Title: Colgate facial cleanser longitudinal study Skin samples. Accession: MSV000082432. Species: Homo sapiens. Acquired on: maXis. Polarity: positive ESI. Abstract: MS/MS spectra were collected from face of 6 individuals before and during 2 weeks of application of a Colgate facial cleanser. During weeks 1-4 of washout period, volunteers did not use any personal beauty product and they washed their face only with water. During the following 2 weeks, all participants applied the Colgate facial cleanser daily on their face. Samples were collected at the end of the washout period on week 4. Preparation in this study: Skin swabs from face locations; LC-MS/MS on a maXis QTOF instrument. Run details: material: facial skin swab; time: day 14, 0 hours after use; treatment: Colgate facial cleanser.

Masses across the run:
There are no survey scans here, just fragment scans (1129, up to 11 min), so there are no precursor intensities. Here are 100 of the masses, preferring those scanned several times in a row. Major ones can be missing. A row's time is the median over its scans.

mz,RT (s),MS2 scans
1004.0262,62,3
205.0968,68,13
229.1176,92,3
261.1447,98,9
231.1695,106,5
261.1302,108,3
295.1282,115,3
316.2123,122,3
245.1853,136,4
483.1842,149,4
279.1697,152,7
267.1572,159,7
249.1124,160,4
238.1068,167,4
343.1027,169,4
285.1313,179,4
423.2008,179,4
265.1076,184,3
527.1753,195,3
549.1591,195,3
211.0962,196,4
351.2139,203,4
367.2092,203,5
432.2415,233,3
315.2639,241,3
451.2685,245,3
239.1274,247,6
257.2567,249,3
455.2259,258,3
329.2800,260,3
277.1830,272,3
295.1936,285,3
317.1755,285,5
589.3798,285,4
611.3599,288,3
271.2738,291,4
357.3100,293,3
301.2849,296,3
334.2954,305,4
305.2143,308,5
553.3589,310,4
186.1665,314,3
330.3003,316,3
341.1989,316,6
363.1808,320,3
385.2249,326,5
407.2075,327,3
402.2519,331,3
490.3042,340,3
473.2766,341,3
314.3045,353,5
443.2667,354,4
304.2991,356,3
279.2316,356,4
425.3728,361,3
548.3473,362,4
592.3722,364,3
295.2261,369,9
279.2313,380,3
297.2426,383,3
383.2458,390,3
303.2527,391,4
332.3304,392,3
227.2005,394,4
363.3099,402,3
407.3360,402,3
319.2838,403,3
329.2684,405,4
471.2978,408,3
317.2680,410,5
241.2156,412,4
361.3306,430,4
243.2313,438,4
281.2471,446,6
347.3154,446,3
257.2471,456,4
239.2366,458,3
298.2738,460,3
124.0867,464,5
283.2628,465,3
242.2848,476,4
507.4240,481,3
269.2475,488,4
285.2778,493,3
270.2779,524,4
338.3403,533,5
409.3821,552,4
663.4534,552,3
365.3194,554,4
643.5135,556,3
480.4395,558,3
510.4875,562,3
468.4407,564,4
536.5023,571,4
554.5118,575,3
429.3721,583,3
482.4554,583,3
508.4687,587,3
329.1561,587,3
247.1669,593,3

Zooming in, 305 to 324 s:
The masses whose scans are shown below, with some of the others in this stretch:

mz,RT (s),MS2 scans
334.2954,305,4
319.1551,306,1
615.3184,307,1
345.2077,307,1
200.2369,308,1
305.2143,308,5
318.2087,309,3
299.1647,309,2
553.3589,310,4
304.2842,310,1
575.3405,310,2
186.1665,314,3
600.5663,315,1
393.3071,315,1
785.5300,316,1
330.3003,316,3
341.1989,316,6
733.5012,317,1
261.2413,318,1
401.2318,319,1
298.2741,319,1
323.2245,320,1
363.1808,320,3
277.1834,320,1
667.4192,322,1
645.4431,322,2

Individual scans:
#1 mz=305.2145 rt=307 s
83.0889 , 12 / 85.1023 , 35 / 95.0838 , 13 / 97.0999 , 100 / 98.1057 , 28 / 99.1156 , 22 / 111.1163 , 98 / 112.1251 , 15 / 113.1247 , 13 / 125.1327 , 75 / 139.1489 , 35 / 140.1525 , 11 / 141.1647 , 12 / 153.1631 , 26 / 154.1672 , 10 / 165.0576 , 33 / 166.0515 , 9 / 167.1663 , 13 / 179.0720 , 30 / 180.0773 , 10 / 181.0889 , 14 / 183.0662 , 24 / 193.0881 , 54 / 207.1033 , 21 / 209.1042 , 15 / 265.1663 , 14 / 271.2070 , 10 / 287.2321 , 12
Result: Tentative formulas, best first: C16H33O3S+, score 0.75. The first would be C16H32O3S as [M+H]+. Under C16H33O3S+: assigned ions: 207.1033 C9H19O3S+, 193.0881 C8H17O3S+, 181.0889 C7H17O3S+, 179.0720 C7H15O3S+, 165.0576 C6H13O3S+, 153.1631 C11H21+, 141.1647 C10H21+, 139.1489 C10H19+, 125.1327 C9H17+, 111.1163 C8H15+, 99.1156 C7H15+, 97.0999 C7H13+, 85.1023 C6H13+.

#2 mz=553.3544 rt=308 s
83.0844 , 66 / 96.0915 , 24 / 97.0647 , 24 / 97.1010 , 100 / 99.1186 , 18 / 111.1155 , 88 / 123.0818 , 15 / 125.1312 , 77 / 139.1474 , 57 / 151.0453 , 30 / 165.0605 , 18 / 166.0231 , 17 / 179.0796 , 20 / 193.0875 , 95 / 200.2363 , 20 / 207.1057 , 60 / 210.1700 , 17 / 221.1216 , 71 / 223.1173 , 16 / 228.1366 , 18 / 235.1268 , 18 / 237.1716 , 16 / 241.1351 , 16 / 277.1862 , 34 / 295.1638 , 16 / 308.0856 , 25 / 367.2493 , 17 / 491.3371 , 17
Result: By mass alone: 166.0231 C6H4N3O3+, 139.1474 C10H19+, 125.1312 C9H17+, 111.1155 C8H15+, 97.1010 C7H13+, 83.0844 C6H11+.

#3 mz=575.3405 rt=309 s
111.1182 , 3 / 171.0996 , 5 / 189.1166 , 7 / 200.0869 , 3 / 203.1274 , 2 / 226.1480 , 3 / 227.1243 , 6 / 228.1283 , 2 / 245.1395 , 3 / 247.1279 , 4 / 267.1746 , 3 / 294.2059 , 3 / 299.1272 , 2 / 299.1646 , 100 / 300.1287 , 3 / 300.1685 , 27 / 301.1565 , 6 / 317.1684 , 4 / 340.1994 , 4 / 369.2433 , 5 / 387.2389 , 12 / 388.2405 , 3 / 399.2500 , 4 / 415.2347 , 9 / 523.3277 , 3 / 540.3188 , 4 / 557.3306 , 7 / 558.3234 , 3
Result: Ion formula C29H51O11+; adduct and structure open. This scan alone may not settle the call.
Peak assignments: m/z 299.1646 C19H23O3+; m/z 301.1565 C22H21O+; m/z 387.2389 C20H35O7+; m/z 415.2347 C21H35O8+; m/z 557.3306 C29H49O10+

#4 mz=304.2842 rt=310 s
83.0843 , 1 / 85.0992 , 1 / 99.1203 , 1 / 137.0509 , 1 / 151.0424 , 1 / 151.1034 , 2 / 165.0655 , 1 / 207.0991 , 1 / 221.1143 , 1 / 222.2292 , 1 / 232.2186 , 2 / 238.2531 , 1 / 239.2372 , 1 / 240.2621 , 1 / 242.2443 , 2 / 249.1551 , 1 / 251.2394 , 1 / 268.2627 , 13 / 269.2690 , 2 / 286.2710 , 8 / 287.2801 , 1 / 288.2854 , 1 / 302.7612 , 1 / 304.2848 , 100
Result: Ion formula probably C17H38NO3+.

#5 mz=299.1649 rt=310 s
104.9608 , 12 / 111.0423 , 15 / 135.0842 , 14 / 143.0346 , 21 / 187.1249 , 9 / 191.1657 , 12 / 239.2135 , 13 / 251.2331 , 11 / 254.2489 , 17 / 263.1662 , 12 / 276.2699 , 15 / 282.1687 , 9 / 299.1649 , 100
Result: Ion formula probably C19H23O3+. This scan alone may not settle the call.

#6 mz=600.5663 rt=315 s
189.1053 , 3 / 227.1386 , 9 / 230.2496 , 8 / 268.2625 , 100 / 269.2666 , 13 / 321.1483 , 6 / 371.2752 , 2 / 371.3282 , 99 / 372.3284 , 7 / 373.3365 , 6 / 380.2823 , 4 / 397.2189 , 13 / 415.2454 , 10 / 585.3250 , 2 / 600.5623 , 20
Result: Tentative formulas, best first: C40H74NO2+, score 0.40.

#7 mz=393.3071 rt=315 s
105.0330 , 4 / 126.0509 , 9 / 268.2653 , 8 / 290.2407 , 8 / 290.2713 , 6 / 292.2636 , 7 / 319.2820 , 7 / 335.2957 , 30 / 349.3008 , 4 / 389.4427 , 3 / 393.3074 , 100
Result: Ion formula probably C21H42N2NaO3+. This scan alone may not settle the call.

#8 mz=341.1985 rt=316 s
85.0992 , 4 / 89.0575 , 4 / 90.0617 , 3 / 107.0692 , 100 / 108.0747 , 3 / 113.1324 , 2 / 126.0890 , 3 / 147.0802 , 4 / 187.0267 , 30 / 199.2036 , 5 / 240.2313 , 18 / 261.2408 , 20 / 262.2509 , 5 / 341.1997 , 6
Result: Tentatively 2-(2-undecoxyethoxy)ethyl hydrogen sulfate, CCCCCCCCCCCOCCOCCOS(=O)(=O)O or a related isomer (C15H32O6S, [M+H]+). Likely class: Organic sulfuric acids and derivatives.
Peak assignments: m/z 107.0692 C4H11O3+; m/z 187.0267 C4H11O6S+; m/z 261.2408 C15H33O3+; m/z 341.1997 C15H33O6S+ (precursor)

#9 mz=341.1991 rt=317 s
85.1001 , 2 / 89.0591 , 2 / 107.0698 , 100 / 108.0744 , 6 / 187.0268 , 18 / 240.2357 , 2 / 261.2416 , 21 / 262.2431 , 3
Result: Tentatively 2-(2-undecoxyethoxy)ethyl hydrogen sulfate, CCCCCCCCCCCOCCOCCOS(=O)(=O)O or a related isomer (C15H32O6S, [M+H]+). Likely class: Organic sulfuric acids and derivatives.
Peak assignments: m/z 107.0698 C4H11O3+; m/z 187.0268 C4H11O6S+; m/z 261.2416 C15H33O3+

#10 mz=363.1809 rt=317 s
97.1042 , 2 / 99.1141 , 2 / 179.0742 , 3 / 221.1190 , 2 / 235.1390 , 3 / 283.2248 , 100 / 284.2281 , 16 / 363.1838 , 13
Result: Elutes with scan 8, and the two masses fit one molecule, C15H32O6S, as [M+H]+ there and [M+Na]+ here. So this ion is probably C15H32NaO6S+.
Chance of each structure for C15H32O6S [M+Na]+: 2-(2-undecoxyethoxy)ethyl hydrogen sulfate, CCCCCCCCCCCOCCOCCOS(=O)(=O)O 0.25; (3-dodecoxy-2-hydroxypropyl) hydrogen sulfate, CCCCCCCCCCCCOCC(O)COS(=O)(=O)O 0.12; (2-dodecoxy-3-hydroxypropyl) hydrogen sulfate, CCCCCCCCCCCCOC(CO)COS(=O)(=O)O 0.04; 2,3-dihydroxypentadecyl hydrogen sulfate, CCCCCCCCCCCCC(O)C(O)COS(=O)(=O)O 0.03; something else 0.56
Peak assignments: m/z 283.2248 C15H32NaO3+; m/z 363.1838 C15H32NaO6S+ (precursor)

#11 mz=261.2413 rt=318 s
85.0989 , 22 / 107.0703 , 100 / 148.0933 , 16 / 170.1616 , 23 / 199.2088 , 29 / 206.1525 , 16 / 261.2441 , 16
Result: Ion formula C15H33O3+; adduct and structure open. This scan alone may not settle the call.

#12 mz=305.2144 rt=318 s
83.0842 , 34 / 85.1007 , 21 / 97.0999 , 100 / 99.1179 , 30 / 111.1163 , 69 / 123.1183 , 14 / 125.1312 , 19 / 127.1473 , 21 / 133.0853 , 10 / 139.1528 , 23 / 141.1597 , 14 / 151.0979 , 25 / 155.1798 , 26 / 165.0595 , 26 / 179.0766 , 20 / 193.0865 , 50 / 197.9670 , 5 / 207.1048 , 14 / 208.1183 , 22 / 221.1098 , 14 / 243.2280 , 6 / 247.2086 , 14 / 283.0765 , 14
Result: Ion formula probably C16H33O3S+. This scan alone may not settle the call.
Peak assignments: m/z 83.0842 C6H11+; m/z 85.1007 C6H13+; m/z 97.0999 C7H13+; m/z 99.1179 C7H15+; m/z 111.1163 C8H15+; m/z 125.1312 C9H17+; m/z 127.1473 C9H19+; m/z 155.1798 C11H23+; m/z 207.1048 C9H19O3S+; m/z 247.2086 C14H31OS+

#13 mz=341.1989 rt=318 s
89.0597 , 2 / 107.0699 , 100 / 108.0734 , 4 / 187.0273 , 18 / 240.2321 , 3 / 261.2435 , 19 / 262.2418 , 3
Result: Tentatively 2-(2-undecoxyethoxy)ethyl hydrogen sulfate, CCCCCCCCCCCOCCOCCOS(=O)(=O)O or a related isomer (C15H32O6S, [M+H]+). Likely class: Organic sulfuric acids and derivatives.
Peak assignments: m/z 107.0699 C4H11O3+; m/z 187.0273 C4H11O6S+; m/z 261.2435 C15H33O3+

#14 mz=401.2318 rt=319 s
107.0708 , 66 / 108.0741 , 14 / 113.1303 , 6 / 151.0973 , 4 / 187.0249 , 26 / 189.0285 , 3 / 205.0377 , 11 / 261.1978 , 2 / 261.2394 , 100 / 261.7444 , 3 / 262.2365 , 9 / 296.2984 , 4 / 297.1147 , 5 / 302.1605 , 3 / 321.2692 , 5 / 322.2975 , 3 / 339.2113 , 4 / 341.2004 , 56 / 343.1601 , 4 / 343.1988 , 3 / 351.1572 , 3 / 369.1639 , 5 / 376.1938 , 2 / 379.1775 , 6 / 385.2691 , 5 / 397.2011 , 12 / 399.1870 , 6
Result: Ion formula probably C24H33O5+. This scan alone may not settle the call. Some main peaks are unassigned, so the spectrum may be mixed.

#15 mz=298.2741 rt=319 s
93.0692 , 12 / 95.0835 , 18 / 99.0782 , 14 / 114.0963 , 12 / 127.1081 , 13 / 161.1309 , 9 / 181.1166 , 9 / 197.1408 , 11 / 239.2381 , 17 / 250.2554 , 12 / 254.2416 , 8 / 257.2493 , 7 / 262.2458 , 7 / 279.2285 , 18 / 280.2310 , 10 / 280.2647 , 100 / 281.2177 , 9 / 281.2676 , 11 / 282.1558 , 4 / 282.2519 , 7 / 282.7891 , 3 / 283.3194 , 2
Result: Likely formula C18H35NO2 ([M+H]+, ion C18H36NO2+).
Peak assignments: m/z 93.0692 C7H9+; m/z 161.1309 C12H17+; m/z 239.2381 C16H31O+; m/z 280.2647 C18H34NO+

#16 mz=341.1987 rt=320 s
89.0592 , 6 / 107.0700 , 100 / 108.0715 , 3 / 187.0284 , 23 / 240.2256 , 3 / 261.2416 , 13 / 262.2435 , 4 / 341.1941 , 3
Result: Tentatively 2-(2-undecoxyethoxy)ethyl hydrogen sulfate, CCCCCCCCCCCOCCOCCOS(=O)(=O)O or a related isomer (C15H32O6S, [M+H]+). Likely class: Organic sulfuric acids and derivatives.
Peak assignments: m/z 89.0592 C4H9O2+; m/z 107.0700 C4H11O3+; m/z 187.0284 C4H11O6S+; m/z 261.2416 C15H33O3+

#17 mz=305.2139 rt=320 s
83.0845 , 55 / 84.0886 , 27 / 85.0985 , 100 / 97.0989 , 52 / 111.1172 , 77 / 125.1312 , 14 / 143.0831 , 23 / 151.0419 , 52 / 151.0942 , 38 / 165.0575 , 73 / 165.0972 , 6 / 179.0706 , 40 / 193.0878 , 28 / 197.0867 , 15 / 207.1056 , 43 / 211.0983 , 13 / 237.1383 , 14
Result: Ion formula probably C16H33O3S+. This scan alone may not settle the call.
Peak assignments: m/z 83.0845 C6H11+; m/z 111.1172 C8H15+; m/z 125.1312 C9H17+; m/z 151.0419 C5H11O3S+; m/z 165.0575 C6H13O3S+; m/z 193.0878 C8H17O3S+; m/z 207.1056 C9H19O3S+

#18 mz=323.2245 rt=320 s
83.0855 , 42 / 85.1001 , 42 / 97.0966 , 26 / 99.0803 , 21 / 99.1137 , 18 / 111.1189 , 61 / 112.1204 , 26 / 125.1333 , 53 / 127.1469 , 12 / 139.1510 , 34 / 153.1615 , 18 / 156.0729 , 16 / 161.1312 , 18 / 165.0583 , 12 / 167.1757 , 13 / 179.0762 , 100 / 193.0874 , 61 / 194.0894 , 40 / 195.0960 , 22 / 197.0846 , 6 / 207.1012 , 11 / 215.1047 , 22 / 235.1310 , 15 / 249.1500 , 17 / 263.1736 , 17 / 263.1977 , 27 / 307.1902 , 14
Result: By mass alone: 127.1469 C9H19+, 125.1333 C9H17+, 85.1001 C6H13+, 83.0855 C6H11+.

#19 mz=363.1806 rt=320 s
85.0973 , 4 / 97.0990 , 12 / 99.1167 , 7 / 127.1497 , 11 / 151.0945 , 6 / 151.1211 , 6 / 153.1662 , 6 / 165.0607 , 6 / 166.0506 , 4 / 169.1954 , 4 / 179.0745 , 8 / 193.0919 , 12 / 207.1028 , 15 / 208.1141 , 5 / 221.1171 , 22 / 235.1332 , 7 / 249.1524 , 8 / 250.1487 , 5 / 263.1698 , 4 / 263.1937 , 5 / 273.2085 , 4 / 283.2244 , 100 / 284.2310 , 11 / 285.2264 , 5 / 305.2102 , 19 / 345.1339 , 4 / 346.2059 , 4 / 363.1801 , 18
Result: Elutes with scan 8, and the two masses fit one molecule, C15H32O6S, as [M+H]+ there and [M+Na]+ here. The ion is then C15H32NaO6S+.

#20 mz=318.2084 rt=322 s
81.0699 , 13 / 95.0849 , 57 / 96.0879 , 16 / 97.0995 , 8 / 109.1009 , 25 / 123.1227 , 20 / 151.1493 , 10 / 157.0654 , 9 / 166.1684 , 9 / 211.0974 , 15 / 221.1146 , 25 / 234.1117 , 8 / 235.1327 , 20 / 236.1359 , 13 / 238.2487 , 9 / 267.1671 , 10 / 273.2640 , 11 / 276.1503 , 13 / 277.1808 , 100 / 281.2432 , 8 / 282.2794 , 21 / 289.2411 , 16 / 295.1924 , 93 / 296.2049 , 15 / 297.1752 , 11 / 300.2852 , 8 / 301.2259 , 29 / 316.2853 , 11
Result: Ion formula probably C16H32NO3S+. This scan alone may not settle the call.

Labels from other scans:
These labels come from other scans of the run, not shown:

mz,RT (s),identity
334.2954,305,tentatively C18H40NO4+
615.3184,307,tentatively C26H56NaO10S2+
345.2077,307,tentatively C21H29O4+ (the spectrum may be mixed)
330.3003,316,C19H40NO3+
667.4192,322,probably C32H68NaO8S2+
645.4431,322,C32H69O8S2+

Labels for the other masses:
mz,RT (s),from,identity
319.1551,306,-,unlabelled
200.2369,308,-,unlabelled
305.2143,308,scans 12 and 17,tentatively C16H33O3S+
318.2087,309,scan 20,tentatively C16H32NO3S+
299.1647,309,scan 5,tentatively C19H23O3+
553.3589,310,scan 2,unlabelled
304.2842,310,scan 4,tentatively C17H38NO3+
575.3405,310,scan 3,probably C29H51O11+
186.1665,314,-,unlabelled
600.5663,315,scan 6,unlabelled
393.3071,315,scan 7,tentatively C21H42N2NaO3+
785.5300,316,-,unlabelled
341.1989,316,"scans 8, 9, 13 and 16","tentatively 2-(2-undecoxyethoxy)ethyl hydrogen sulfate or an isomer, C15H32O6S [M+H]+, usually a lab contaminant"
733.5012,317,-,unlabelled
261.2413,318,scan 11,probably C15H33O3+
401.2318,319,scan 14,tentatively C24H33O5+ (the spectrum may be mixed)
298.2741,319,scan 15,probably C18H35NO2 [M+H]+
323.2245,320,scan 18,unlabelled
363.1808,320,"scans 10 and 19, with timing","probably [M+Na]+ of the molecule that gives 341.1989 (tentatively 2-(2-undecoxyethoxy)ethyl hydrogen sulfate or an isomer), usually a lab contaminant"
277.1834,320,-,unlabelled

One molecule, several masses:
- At 316 s, 2 masses probably come from one molecule, tentatively 2-(2-undecoxyethoxy)ethyl hydrogen sulfate or an isomer (C15H32O6S), usually a lab contaminant: 341.1989 [M+H]+ and 363.1808 [M+Na]+.